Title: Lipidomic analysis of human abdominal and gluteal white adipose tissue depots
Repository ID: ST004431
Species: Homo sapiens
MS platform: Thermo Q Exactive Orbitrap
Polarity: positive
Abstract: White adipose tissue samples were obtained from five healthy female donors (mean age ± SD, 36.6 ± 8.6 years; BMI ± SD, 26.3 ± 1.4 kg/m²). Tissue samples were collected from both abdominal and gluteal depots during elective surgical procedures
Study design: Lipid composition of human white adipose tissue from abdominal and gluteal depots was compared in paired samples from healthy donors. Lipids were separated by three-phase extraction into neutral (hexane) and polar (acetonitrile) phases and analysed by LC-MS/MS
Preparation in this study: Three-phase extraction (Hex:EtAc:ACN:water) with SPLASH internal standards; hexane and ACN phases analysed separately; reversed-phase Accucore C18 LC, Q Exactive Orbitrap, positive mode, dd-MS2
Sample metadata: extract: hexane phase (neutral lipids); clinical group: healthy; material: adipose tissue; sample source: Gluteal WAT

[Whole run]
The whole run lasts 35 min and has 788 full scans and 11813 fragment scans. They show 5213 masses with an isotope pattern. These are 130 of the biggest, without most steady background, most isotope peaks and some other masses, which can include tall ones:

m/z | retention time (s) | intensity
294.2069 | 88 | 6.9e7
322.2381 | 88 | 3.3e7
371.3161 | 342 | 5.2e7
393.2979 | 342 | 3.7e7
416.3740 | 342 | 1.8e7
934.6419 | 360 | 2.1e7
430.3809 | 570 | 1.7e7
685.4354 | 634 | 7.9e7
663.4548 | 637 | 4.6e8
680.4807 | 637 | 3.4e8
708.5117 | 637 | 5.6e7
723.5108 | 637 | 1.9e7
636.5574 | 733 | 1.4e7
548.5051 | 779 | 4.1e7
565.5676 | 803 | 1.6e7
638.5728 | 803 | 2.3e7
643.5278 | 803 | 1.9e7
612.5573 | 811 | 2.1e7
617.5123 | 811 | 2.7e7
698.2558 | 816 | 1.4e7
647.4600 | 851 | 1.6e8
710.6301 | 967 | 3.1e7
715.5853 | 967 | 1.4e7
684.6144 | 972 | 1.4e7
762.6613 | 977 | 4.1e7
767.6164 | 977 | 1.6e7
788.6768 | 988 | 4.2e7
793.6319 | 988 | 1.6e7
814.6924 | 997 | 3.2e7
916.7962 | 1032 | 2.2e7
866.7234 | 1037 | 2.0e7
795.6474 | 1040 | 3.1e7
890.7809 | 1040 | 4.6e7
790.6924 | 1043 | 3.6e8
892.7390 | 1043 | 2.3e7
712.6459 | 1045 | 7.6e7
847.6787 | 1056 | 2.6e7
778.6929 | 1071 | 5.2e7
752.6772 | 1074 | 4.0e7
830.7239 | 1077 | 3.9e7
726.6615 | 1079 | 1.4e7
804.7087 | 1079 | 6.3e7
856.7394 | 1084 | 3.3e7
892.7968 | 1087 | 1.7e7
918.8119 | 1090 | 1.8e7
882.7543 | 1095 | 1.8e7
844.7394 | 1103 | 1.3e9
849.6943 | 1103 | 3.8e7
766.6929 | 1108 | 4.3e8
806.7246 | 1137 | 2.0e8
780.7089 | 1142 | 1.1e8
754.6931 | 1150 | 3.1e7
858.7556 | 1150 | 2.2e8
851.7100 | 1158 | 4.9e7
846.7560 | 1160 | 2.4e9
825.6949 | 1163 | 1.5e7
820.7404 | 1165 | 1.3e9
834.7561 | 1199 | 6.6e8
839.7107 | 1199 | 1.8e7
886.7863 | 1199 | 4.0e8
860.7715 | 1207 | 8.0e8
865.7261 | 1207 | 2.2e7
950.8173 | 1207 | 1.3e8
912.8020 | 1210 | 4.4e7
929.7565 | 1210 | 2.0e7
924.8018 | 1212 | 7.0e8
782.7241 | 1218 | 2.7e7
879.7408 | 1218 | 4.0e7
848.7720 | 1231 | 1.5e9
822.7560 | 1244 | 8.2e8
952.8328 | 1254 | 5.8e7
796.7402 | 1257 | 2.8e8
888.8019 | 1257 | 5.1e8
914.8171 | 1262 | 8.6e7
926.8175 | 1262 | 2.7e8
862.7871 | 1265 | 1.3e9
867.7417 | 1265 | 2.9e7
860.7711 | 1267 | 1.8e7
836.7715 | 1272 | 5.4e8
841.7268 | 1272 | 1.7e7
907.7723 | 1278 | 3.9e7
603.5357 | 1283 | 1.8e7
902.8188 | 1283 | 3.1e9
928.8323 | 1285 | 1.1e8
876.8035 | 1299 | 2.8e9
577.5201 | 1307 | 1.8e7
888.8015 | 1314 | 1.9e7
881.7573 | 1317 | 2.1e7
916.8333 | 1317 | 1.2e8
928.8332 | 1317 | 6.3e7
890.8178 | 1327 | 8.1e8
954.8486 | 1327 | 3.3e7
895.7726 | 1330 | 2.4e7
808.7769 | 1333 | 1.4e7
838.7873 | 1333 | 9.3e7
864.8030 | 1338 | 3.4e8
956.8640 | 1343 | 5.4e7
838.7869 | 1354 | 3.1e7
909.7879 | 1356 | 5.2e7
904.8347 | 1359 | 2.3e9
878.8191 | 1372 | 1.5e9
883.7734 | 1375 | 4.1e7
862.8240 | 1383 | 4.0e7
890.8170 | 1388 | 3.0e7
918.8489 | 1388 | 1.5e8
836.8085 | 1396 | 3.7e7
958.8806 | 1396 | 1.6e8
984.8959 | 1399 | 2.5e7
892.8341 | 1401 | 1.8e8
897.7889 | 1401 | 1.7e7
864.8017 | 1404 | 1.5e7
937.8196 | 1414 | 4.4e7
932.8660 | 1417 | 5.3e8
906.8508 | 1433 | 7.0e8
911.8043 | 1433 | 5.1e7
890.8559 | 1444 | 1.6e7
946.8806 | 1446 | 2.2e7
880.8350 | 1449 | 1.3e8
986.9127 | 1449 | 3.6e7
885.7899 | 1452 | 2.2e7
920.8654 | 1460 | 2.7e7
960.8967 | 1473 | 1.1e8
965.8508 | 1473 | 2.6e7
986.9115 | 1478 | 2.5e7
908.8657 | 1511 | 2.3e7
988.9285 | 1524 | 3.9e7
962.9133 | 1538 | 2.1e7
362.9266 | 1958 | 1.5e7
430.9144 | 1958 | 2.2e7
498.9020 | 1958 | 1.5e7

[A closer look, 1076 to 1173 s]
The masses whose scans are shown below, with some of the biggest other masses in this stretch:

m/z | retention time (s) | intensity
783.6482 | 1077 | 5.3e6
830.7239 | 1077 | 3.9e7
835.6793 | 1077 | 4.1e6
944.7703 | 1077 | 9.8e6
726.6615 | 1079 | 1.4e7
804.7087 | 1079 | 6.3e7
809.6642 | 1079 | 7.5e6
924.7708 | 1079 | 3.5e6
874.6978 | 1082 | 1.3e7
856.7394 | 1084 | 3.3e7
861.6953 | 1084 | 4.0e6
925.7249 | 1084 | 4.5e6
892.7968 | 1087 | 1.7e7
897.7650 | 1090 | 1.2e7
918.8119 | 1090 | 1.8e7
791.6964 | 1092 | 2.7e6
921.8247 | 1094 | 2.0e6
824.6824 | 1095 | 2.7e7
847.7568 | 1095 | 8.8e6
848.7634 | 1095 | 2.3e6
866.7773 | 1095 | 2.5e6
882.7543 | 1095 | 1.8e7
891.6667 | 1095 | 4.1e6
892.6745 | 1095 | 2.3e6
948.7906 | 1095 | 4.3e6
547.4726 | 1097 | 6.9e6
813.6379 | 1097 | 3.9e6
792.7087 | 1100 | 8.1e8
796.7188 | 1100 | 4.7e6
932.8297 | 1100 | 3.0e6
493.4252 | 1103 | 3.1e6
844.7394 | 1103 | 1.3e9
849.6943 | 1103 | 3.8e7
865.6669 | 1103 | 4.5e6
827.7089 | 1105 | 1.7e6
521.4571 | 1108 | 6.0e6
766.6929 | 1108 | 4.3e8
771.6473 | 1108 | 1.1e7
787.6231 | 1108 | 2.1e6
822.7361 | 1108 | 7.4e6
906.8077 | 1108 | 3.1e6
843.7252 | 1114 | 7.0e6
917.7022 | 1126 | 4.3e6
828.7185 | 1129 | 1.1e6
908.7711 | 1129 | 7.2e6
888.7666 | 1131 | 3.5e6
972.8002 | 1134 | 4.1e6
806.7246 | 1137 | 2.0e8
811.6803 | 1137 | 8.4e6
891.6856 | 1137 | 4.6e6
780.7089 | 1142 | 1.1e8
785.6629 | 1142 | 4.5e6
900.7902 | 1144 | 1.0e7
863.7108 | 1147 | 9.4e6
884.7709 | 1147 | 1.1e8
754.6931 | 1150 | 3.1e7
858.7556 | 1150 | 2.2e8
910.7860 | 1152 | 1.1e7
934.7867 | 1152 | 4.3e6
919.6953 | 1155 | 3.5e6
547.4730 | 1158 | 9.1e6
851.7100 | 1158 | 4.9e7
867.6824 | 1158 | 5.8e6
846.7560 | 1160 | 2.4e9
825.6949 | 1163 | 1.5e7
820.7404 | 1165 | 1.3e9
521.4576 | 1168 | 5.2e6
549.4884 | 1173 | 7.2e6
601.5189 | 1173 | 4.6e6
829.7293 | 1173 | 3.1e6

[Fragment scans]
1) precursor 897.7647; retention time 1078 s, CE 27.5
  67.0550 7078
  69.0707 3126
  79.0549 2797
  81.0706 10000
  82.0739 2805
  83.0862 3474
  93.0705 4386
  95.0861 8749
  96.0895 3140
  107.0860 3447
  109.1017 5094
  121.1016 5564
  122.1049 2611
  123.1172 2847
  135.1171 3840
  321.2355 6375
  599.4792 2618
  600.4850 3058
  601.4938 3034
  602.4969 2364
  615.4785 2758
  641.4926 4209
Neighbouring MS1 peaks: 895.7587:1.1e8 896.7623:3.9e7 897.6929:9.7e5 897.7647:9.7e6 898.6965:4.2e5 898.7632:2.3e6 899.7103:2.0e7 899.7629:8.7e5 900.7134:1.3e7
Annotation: Composition C56H101N2O6+; not identified further. This ion alone may not settle the call. (p = 0.94).
Assigned peaks: 67.0550: C5H7+; 69.0707: C5H9+; 79.0549: C6H7+; 81.0706: C6H9+; 83.0862: C6H11+; 93.0705: C7H9+; 95.0861: C7H11+; 107.0860: C8H11+; 109.1017: C8H13+; 599.4792: C37H63N2O4+; 615.4785: C37H63N2O5+; 641.4926: C39H65N2O5+

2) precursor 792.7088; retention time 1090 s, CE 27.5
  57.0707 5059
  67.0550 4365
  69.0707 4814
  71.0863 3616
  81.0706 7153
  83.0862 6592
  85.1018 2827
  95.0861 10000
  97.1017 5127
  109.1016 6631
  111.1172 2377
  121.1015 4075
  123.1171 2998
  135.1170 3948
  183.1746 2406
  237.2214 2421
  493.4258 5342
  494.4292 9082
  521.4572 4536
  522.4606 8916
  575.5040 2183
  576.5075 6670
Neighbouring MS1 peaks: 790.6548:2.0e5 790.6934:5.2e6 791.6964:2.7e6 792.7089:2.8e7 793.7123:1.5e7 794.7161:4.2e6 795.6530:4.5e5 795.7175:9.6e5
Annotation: [M+NH4]+ of TG 46:2, C49H90O6 (rule-based lipid annotation).
Assigned peaks: 57.0707: C4H9+; 67.0550: C5H7+; 69.0707: C5H9+; 71.0863: C5H11+; 81.0706: C6H9+; 83.0862: C6H11+; 85.1018: C6H13+; 95.0861: C7H11+; 97.1017: C7H13+; 109.1016: C8H13+; 111.1172: C8H15+; 183.1746: C12H23O+; 493.4258: C31H57O4+; 521.4572: C33H61O4+; 575.5040: C37H67O4+

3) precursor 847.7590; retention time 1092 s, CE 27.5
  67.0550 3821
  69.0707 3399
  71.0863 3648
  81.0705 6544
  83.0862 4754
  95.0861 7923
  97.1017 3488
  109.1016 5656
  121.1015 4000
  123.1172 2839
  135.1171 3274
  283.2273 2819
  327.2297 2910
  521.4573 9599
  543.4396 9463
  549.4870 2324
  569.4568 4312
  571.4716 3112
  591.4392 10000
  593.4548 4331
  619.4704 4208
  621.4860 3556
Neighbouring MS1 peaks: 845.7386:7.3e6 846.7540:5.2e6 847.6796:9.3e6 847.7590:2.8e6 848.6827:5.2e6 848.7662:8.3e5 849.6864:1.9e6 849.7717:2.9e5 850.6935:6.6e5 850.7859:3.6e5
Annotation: Composition C53H100NO6+; not identified further. The selected precursor is its M+1 isotope peak. (p = 0.96) The spectrum may be mixed.

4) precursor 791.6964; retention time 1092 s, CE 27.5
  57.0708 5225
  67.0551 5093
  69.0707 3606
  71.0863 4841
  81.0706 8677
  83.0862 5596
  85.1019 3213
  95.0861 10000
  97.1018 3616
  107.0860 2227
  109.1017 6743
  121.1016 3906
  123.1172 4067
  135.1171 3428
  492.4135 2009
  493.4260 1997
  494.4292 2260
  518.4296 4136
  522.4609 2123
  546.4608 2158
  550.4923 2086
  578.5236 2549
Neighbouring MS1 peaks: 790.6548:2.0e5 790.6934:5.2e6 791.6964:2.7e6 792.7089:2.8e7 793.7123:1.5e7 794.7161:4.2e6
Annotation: Ion formula probably C49H92NO6+.

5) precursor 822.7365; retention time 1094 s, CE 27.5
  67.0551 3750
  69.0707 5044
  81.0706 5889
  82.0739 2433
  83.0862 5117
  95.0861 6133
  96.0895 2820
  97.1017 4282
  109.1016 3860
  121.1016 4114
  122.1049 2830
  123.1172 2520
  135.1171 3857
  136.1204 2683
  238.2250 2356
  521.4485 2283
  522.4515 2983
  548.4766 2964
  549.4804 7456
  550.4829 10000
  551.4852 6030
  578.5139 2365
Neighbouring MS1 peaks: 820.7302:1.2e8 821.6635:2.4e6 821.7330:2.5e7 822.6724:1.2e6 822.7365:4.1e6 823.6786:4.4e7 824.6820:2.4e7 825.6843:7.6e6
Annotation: Small ions: 109.1016 C8H13+, 97.1017 C7H13+, 95.0861 C7H11+, 83.0862 C6H11+, 81.0706 C6H9+, 69.0707 C5H9+, 67.0551 C5H7+. No confident formula. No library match.

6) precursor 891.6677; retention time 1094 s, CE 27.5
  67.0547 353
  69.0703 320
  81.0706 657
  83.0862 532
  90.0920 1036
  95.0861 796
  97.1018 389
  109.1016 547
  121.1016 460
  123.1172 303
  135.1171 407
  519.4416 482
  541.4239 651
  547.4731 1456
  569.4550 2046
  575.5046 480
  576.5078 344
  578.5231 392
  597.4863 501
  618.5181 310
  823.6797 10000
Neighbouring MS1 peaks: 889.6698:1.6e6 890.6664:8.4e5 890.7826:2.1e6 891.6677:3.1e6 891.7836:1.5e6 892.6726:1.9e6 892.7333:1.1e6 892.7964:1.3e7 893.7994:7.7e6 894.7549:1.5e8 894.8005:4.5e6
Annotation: Small ions: 109.1016 C8H13+, 95.0861 C7H11+, 90.0920 C4H12NO+, 83.0862 C6H11+, 81.0706 C6H9+. No confident formula. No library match.

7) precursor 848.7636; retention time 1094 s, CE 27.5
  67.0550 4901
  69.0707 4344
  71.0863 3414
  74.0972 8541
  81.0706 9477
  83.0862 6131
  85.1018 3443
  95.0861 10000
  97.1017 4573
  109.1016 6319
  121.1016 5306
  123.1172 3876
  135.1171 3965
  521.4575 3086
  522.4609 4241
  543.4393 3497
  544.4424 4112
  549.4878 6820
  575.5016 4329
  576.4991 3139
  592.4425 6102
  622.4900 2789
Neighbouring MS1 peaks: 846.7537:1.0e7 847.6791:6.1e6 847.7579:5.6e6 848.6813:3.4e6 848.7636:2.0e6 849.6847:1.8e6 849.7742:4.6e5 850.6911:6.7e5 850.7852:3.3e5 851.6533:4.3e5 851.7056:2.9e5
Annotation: Ion formula probably C53H100NO6+. The selected precursor is its M+2 isotope peak. (p = 0.86) The spectrum may be mixed.

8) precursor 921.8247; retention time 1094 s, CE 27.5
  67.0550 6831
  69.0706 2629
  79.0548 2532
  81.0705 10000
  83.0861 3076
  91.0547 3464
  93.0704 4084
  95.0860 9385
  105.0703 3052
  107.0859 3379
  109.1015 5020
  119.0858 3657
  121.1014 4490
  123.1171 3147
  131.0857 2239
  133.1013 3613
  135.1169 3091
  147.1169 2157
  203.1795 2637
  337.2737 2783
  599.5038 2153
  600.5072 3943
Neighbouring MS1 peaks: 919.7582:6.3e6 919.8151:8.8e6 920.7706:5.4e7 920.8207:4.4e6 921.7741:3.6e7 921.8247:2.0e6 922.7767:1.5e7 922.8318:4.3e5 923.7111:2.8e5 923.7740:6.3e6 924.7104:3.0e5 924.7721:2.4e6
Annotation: Ion formula probably C61H109O5+. The spectrum may be mixed.
Assigned peaks: 67.0550: C5H7+; 69.0706: C5H9+; 79.0548: C6H7+; 81.0705: C6H9+; 83.0861: C6H11+; 91.0547: C7H7+; 93.0704: C7H9+; 95.0860: C7H11+; 105.0703: C8H9+; 107.0859: C8H11+; 109.1015: C8H13+; 119.0858: C9H11+; 131.0857: C10H11+; 133.1013: C10H13+; 147.1169: C11H15+; 203.1795: C15H23+

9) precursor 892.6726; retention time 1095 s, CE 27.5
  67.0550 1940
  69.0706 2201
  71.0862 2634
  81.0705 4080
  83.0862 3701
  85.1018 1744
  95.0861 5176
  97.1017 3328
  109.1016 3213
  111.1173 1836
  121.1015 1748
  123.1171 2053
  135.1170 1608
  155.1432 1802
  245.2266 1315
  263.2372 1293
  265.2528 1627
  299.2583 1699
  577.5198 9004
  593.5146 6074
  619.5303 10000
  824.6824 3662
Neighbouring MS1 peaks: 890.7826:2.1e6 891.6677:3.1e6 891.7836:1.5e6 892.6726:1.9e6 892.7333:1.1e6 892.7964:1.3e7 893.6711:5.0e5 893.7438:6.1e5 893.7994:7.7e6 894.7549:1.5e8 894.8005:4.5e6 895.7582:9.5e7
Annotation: Small ions: 111.1173 C8H15+, 109.1016 C8H13+, 97.1017 C7H13+, 95.0861 C7H11+, 85.1018 C6H13+, 83.0862 C6H11+, 81.0705 C6H9+, 71.0862 C5H11+, 69.0706 C5H9+, 67.0550 C5H7+. No confident formula. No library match. The spectrum may be mixed.

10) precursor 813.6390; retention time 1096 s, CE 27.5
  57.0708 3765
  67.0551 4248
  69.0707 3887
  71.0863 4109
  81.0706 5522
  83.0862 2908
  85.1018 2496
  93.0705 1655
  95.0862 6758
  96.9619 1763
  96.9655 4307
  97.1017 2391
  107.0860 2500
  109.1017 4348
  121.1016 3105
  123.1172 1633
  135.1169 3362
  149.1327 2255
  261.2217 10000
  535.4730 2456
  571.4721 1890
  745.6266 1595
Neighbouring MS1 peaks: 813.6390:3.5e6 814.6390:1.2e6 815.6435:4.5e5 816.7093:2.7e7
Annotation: Elutes with scan 2, and the two masses fit one molecule, C49H90O6, as [M+NH4]+ there and [M+K]+ here. From this scan alone: Likely the lipid PA 44:2 (C47H89O8P, [M+H]+). A better scan would help confirm this. (p = 0.70).
Assigned peaks: 57.0708: C4H9+; 67.0551: C5H7+; 69.0707: C5H9+; 71.0863: C5H11+; 81.0706: C6H9+; 83.0862: C6H11+; 85.1018: C6H13+; 93.0705: C7H9+; 95.0862: C7H11+; 97.1017: C7H13+; 107.0860: C8H11+; 109.1017: C8H13+; 261.2217: C18H29O+; 535.4730: C34H63O4+

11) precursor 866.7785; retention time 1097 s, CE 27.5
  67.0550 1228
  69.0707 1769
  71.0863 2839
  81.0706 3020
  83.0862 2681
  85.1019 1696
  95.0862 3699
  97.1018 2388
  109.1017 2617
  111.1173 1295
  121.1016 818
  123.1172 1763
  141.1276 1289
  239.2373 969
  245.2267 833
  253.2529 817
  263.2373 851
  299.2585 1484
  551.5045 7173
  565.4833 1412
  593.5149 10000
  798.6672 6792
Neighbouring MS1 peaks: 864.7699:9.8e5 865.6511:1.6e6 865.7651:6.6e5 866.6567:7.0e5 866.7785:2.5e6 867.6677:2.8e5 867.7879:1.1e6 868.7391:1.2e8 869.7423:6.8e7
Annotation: Ion formula probably C53H104NO7+.
Assigned peaks: 67.0550: C5H7+; 69.0707: C5H9+; 71.0863: C5H11+; 81.0706: C6H9+; 83.0862: C6H11+; 85.1019: C6H13+; 95.0862: C7H11+; 97.1018: C7H13+; 109.1017: C8H13+; 111.1173: C8H15+; 141.1276: C9H17O+; 239.2373: C16H31O+; 245.2267: C18H29+; 253.2529: C17H33O+; 263.2373: C18H31O+; 299.2585: C18H35O3+; 551.5045: C35H67O4+; 593.5149: C37H69O5+

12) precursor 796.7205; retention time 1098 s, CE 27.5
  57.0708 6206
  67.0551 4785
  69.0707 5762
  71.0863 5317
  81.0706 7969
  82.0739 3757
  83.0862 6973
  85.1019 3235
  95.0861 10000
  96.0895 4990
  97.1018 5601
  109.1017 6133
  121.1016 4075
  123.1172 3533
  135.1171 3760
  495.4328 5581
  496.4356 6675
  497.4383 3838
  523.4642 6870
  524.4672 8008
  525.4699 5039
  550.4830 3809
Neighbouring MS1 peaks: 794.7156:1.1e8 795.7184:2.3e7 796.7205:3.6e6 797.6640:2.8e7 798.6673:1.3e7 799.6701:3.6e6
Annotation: Small ions: 109.1017 C8H13+, 97.1018 C7H13+, 95.0861 C7H11+, 85.1019 C6H13+, 83.0862 C6H11+, 81.0706 C6H9+, 71.0863 C5H11+, 69.0707 C5H9+, 67.0551 C5H7+, 57.0708 C4H9+. No confident formula. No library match.

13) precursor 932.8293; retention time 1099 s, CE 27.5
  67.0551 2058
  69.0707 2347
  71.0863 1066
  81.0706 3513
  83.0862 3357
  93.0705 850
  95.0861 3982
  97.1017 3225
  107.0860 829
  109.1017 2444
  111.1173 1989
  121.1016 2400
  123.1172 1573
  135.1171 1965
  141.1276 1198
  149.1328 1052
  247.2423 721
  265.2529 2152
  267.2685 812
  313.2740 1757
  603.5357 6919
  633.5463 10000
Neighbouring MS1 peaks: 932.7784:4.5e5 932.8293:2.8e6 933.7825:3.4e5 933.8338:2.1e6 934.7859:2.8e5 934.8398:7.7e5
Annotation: Ion formula probably C58H110NO7+.
Assigned peaks: 67.0551: C5H7+; 69.0707: C5H9+; 71.0863: C5H11+; 81.0706: C6H9+; 83.0862: C6H11+; 93.0705: C7H9+; 95.0861: C7H11+; 97.1017: C7H13+; 107.0860: C8H11+; 109.1017: C8H13+; 111.1173: C8H15+; 141.1276: C9H17O+; 247.2423: C18H31+; 265.2529: C18H33O+; 603.5357: C39H71O4+; 633.5463: C40H73O5+

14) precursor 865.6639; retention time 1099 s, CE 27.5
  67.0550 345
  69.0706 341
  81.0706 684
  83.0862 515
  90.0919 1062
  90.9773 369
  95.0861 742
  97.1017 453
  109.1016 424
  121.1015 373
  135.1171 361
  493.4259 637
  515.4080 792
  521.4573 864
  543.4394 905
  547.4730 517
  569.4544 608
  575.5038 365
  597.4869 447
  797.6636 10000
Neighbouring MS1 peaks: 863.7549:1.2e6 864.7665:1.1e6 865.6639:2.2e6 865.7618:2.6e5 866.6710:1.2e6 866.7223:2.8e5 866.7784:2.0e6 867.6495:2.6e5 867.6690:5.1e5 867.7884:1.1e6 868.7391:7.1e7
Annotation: Small ions: 95.0861 C7H11+, 90.0919 C4H12NO+, 83.0862 C6H11+, 81.0706 C6H9+. No confident formula. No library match.

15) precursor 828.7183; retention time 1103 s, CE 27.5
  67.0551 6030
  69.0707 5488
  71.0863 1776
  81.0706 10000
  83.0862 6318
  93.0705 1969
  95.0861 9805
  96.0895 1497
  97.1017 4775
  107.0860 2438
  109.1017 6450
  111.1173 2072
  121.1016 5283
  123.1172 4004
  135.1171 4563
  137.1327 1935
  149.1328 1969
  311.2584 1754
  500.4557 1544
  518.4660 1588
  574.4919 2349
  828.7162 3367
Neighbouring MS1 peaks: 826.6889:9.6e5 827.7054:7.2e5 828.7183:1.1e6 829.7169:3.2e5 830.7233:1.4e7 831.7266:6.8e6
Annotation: Small ions: 137.1327 C10H17+, 111.1173 C8H15+, 109.1017 C8H13+, 107.0860 C8H11+, 97.1017 C7H13+, 95.0861 C7H11+, 93.0705 C7H9+, 83.0862 C6H11+, 81.0706 C6H9+, 71.0863 C5H11+, 69.0707 C5H9+, 67.0551 C5H7+. No confident formula. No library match.

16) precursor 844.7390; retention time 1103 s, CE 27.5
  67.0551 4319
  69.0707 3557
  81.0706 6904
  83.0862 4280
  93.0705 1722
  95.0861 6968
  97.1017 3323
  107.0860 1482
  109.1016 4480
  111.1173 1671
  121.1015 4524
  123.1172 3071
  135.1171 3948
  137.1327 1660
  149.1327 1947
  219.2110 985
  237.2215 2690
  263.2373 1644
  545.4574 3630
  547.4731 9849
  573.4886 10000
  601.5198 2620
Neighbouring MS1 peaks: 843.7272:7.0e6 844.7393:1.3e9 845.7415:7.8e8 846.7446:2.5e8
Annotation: Level 3: TG 50:4 | C53H94O6 | [M+NH4]+.
Assigned peaks: 67.0551: C5H7+; 69.0707: C5H9+; 81.0706: C6H9+; 83.0862: C6H11+; 93.0705: C7H9+; 95.0861: C7H11+; 97.1017: C7H13+; 107.0860: C8H11+; 109.1016: C8H13+; 111.1173: C8H15+; 137.1327: C10H17+; 219.2110: C16H27+; 237.2215: C16H29O+; 263.2373: C18H31O+; 545.4574: C35H61O4+; 547.4731: C35H63O4+; 573.4886: C37H65O4+; 601.5198: C39H69O4+

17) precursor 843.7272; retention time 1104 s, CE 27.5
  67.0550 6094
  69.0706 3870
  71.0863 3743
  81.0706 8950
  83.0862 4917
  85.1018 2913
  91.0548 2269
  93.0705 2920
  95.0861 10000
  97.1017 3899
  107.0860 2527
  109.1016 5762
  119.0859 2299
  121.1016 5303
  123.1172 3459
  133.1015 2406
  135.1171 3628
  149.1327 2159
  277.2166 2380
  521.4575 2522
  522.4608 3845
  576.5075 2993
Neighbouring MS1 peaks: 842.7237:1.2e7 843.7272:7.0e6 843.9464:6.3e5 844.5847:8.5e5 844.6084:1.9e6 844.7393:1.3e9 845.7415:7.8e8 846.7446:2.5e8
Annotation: Ion formula probably C53H96NO6+.

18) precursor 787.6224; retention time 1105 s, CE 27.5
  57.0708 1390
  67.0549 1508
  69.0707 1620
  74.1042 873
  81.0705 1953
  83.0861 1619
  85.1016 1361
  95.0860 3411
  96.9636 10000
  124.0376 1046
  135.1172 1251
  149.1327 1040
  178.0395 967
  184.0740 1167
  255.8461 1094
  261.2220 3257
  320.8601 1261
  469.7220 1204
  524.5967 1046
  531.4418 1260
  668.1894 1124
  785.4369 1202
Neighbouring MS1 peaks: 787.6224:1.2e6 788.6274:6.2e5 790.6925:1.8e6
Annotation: Composition C47H88KO6+; not identified further. (p = 0.98). Likely class: Glycerolipids. This ion alone may not settle the call.
Assigned peaks: 57.0708: C4H9+; 67.0549: C5H7+; 69.0707: C5H9+; 81.0705: C6H9+; 83.0861: C6H11+; 85.1016: C6H13+; 95.0860: C7H11+; 261.2220: C18H29O+; 531.4418: C34H59O4+

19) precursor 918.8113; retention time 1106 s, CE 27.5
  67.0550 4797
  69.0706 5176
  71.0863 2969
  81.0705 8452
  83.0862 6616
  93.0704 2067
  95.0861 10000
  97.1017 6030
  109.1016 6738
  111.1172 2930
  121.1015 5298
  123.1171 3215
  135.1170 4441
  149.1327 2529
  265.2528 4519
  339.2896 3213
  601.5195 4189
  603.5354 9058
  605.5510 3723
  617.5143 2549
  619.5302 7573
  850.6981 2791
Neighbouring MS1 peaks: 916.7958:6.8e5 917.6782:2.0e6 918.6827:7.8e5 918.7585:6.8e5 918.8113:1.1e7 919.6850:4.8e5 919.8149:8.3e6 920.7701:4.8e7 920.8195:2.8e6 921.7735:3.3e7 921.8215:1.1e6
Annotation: Ion formula probably C57H108NO7+.
Assigned peaks: 67.0550: C5H7+; 69.0706: C5H9+; 71.0863: C5H11+; 81.0705: C6H9+; 83.0862: C6H11+; 93.0704: C7H9+; 95.0861: C7H11+; 97.1017: C7H13+; 109.1016: C8H13+; 111.1172: C8H15+; 603.5354: C39H71O4+

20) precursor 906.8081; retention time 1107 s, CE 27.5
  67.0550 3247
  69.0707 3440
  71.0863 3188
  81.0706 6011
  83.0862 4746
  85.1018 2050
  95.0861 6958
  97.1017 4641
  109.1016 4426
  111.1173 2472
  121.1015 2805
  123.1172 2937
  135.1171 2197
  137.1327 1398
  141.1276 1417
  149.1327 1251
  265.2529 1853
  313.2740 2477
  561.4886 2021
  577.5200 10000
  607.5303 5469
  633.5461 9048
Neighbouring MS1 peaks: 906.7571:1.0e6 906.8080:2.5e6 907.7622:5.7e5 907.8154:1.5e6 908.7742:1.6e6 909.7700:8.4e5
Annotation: Small ions: 137.1327 C10H17+, 111.1173 C8H15+, 109.1016 C8H13+, 97.1017 C7H13+, 95.0861 C7H11+, 85.1018 C6H13+, 83.0862 C6H11+, 81.0706 C6H9+, 71.0863 C5H11+, 69.0707 C5H9+, 67.0550 C5H7+. No confident formula. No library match.

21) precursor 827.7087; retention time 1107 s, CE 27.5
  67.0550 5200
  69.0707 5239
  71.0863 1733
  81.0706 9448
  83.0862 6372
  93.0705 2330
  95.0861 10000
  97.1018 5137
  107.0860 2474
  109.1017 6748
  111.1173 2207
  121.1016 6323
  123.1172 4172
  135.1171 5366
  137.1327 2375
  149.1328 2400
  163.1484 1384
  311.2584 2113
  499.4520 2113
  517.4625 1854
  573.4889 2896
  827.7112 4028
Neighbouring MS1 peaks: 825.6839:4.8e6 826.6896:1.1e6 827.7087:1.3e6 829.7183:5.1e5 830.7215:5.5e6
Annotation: Small ions: 163.1484 C12H19+, 137.1327 C10H17+, 111.1173 C8H15+, 109.1017 C8H13+, 107.0860 C8H11+, 97.1018 C7H13+, 95.0861 C7H11+, 93.0705 C7H9+, 83.0862 C6H11+, 81.0706 C6H9+, 71.0863 C5H11+, 69.0707 C5H9+, 67.0550 C5H7+. No confident formula. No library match.

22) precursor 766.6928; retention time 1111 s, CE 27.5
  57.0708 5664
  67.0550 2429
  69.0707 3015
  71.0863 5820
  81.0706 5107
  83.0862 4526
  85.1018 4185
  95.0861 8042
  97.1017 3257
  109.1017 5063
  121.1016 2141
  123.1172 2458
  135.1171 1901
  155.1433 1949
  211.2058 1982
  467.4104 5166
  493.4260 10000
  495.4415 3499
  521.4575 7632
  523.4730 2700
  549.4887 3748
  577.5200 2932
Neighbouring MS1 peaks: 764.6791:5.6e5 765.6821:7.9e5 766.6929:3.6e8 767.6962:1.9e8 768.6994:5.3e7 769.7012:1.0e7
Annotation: Comes out with scan 18, and together they fit one molecule, C47H88O6, as [M+K]+ there and [M+NH4]+ here. triacylglycerol; TG 44:1; C47H88O6; [M+NH4]+. Only the total of carbons and double bonds is known.
Assigned peaks: 57.0708: C4H9+; 67.0550: C5H7+; 69.0707: C5H9+; 71.0863: C5H11+; 81.0706: C6H9+; 83.0862: C6H11+; 85.1018: C6H13+; 95.0861: C7H11+; 97.1017: C7H13+; 109.1017: C8H13+; 155.1433: C10H19O+; 211.2058: C14H27O+; 467.4104: C29H55O4+; 493.4260: C31H57O4+; 495.4415: C31H59O4+; 521.4575: C33H61O4+; 523.4730: C33H63O4+; 549.4887: C35H65O4+; 577.5200: C37H69O4+

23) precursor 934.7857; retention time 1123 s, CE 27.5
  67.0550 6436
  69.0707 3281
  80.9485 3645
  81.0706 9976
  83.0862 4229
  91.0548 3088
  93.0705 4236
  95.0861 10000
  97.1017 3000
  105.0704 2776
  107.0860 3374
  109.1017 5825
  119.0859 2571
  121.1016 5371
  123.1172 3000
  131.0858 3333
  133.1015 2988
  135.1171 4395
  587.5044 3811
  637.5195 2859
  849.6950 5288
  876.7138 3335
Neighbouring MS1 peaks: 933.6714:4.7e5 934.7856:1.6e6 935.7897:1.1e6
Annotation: Ion formula probably C60H104NO6+. (p = 0.89).
Assigned peaks: 67.0550: C5H7+; 69.0707: C5H9+; 81.0706: C6H9+; 83.0862: C6H11+; 91.0548: C7H7+; 93.0705: C7H9+; 95.0861: C7H11+; 97.1017: C7H13+; 105.0704: C8H9+; 107.0860: C8H11+; 109.1017: C8H13+; 119.0859: C9H11+; 131.0858: C10H11+; 133.1015: C10H13+; 587.5044: C38H67O4+; 876.7138: C56H94NO6+ (C4H10 lost)

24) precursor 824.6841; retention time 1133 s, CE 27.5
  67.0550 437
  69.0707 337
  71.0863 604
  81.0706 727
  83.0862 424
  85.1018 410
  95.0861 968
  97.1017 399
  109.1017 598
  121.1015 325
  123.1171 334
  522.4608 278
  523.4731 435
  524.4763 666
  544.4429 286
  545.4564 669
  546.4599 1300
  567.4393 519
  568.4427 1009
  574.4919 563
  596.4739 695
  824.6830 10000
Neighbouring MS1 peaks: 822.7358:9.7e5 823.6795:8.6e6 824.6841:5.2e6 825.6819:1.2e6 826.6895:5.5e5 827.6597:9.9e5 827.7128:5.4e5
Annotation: Composition C51H92NaO6+; not identified further. The selected precursor is its M+1 isotope peak. (p = 0.92)

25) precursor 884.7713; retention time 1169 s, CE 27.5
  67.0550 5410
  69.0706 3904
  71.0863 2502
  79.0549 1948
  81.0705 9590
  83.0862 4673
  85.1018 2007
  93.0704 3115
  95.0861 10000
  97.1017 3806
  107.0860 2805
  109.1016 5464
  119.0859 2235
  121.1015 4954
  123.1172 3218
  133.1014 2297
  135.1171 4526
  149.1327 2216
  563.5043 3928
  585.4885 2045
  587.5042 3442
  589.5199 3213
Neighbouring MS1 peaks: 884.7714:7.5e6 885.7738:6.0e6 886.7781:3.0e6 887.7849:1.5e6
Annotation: [M+NH4]+ of TG 53:5, C56H98O6 (rule-based lipid annotation). Only the total of carbons and double bonds is known.
Assigned peaks: 67.0550: C5H7+; 69.0706: C5H9+; 71.0863: C5H11+; 79.0549: C6H7+; 81.0705: C6H9+; 83.0862: C6H11+; 85.1018: C6H13+; 93.0704: C7H9+; 95.0861: C7H11+; 97.1017: C7H13+; 107.0860: C8H11+; 109.1016: C8H13+; 119.0859: C9H11+; 133.1014: C10H13+; 563.5043: C36H67O4+; 585.4885: C38H65O4+; 587.5042: C38H67O4+; 589.5199: C38H69O4+

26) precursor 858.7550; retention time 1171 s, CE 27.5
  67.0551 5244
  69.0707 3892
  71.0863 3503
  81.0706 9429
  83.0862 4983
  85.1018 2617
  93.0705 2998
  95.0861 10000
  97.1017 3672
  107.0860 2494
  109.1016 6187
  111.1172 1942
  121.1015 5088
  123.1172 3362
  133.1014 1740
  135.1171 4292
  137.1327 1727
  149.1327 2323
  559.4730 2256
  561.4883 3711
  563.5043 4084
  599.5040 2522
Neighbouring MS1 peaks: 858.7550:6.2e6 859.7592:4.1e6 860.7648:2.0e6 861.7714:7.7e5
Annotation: triacylglycerol; TG 51:4; C54H96O6; [M+NH4]+.
Assigned peaks: 67.0551: C5H7+; 69.0707: C5H9+; 71.0863: C5H11+; 81.0706: C6H9+; 83.0862: C6H11+; 85.1018: C6H13+; 93.0705: C7H9+; 95.0861: C7H11+; 97.1017: C7H13+; 107.0860: C8H11+; 109.1016: C8H13+; 111.1172: C8H15+; 133.1014: C10H13+; 137.1327: C10H17+; 559.4730: C36H63O4+; 563.5043: C36H67O4+

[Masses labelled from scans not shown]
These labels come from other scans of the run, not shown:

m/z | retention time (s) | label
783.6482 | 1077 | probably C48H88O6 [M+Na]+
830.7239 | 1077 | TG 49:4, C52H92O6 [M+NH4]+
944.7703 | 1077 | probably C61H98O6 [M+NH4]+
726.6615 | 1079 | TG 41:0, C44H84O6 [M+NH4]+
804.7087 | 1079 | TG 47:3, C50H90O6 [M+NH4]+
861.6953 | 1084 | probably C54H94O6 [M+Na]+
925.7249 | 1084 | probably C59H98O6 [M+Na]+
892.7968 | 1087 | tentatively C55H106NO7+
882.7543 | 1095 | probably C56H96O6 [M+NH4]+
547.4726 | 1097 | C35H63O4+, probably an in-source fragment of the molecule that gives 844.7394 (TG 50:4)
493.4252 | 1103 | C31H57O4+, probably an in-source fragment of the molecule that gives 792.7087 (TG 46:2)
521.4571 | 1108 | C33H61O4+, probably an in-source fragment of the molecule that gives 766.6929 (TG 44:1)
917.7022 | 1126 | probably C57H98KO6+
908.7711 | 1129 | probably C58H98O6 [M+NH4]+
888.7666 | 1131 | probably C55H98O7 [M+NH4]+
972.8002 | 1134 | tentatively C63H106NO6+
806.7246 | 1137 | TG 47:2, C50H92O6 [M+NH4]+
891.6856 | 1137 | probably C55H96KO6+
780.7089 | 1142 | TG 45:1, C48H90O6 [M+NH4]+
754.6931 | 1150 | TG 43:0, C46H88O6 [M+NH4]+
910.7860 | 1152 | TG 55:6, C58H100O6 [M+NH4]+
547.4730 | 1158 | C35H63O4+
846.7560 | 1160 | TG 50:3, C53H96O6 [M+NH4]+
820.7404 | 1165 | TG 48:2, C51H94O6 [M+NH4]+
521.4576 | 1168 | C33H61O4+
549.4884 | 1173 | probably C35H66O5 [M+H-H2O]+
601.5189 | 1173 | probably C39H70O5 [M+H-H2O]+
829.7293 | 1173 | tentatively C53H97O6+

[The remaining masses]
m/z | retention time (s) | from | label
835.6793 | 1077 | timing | probably [M+Na]+ of the molecule that gives 830.7239 (TG 49:4)
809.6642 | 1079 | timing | probably [M+Na]+ of the molecule that gives 804.7087 (TG 47:3)
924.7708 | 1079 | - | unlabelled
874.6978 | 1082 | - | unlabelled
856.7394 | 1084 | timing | probably [M+NH4]+ of the molecule that gives 861.6953 (C54H94O6)
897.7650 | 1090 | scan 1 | probably C56H101N2O6+
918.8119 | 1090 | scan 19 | tentatively C57H108NO7+
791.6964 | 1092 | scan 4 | perhaps an isotope peak of C49H92NO6+
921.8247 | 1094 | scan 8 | tentatively C61H109O5+ (the spectrum may be mixed)
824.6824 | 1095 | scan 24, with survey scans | probably an isotope peak of 823.6786
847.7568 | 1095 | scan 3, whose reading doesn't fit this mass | unlabelled
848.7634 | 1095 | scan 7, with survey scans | probably an isotope peak of 847.7568
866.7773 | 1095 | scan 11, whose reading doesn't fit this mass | unlabelled
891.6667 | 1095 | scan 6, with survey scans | probably an isotope peak of 889.6689
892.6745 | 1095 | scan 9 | unlabelled
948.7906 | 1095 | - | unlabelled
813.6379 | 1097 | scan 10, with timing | likely PA 44:2, C47H89O8P [M+H]+, though it may just be [M+K]+ of the molecule that gives 792.7087 (TG 46:2)
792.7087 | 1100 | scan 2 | TG 46:2, C49H90O6 [M+NH4]+
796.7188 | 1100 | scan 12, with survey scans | probably an isotope peak of 792.7087
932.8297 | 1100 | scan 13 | tentatively C58H110NO7+
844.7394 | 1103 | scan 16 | TG 50:4, C53H94O6 [M+NH4]+
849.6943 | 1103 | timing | probably [M+Na]+ of the molecule that gives 844.7394 (TG 50:4)
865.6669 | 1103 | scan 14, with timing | probably [M+K]+ of the molecule that gives 844.7394 (TG 50:4)
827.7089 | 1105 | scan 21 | unlabelled
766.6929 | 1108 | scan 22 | TG 44:1, C47H88O6 [M+NH4]+
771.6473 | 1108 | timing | probably [M+Na]+ of the molecule that gives 766.6929 (TG 44:1)
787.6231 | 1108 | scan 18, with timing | probably [M+K]+ of the molecule that gives 766.6929 (TG 44:1)
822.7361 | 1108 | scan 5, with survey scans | probably an isotope peak of 818.7243
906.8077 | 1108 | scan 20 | unlabelled
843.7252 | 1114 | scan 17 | perhaps an isotope peak of C53H96NO6+
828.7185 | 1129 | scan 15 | unlabelled
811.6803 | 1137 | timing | probably [M+Na]+ of the molecule that gives 806.7246 (TG 47:2)
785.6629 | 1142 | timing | probably [M+Na]+ of the molecule that gives 780.7089 (TG 45:1)
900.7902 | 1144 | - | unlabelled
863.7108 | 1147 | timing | probably [M+Na]+ of the molecule that gives 858.7556 (TG 51:4)
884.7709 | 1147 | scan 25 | TG 53:5, C56H98O6 [M+NH4]+
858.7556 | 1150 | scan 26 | TG 51:4, C54H96O6 [M+NH4]+
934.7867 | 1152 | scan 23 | tentatively C60H104NO6+
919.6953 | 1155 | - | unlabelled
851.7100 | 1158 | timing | probably [M+Na]+ of the molecule that gives 846.7560 (TG 50:3)
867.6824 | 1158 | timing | probably [M+K]+ of the molecule that gives 846.7560 (TG 50:3)
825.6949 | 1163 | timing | probably [M+Na]+ of the molecule that gives 820.7404 (TG 48:2)

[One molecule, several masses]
- At 1077 s, 2 masses probably come from one molecule, TG 49:4 (C52H92O6): 830.7239 [M+NH4]+ and 835.6793 [M+Na]+.
- At 1079 s, 2 masses probably come from one molecule, TG 47:3 (C50H90O6): 804.7087 [M+NH4]+ and 809.6642 [M+Na]+.
- At 1084 s, 2 masses probably come from one molecule, C54H94O6: 861.6953 [M+Na]+ and 856.7394 [M+NH4]+.
- At 1100 s, 2 masses probably come from one molecule, TG 46:2 (C49H90O6): 792.7087 [M+NH4]+ and 493.4252 fragment.
- At 1103 s, 4 masses probably come from one molecule, TG 50:4 (C53H94O6): 844.7394 [M+NH4]+, 849.6943 [M+Na]+, 865.6669 [M+K]+ and 547.4726 fragment.
- At 1108 s, 4 masses probably come from one molecule, TG 44:1 (C47H88O6): 766.6929 [M+NH4]+, 771.6473 [M+Na]+, 787.6231 [M+K]+ and 521.4571 fragment.
- At 1137 s, 2 masses probably come from one molecule, TG 47:2 (C50H92O6): 806.7246 [M+NH4]+ and 811.6803 [M+Na]+.
- At 1142 s, 2 masses probably come from one molecule, TG 45:1 (C48H90O6): 780.7089 [M+NH4]+ and 785.6629 [M+Na]+.
- At 1150 s, 2 masses probably come from one molecule, TG 51:4 (C54H96O6): 858.7556 [M+NH4]+ and 863.7108 [M+Na]+.
- At 1160 s, 3 masses probably come from one molecule, TG 50:3 (C53H96O6): 846.7560 [M+NH4]+, 851.7100 [M+Na]+ and 867.6824 [M+K]+.
- At 1165 s, 2 masses probably come from one molecule, TG 48:2 (C51H94O6): 820.7404 [M+NH4]+ and 825.6949 [M+Na]+.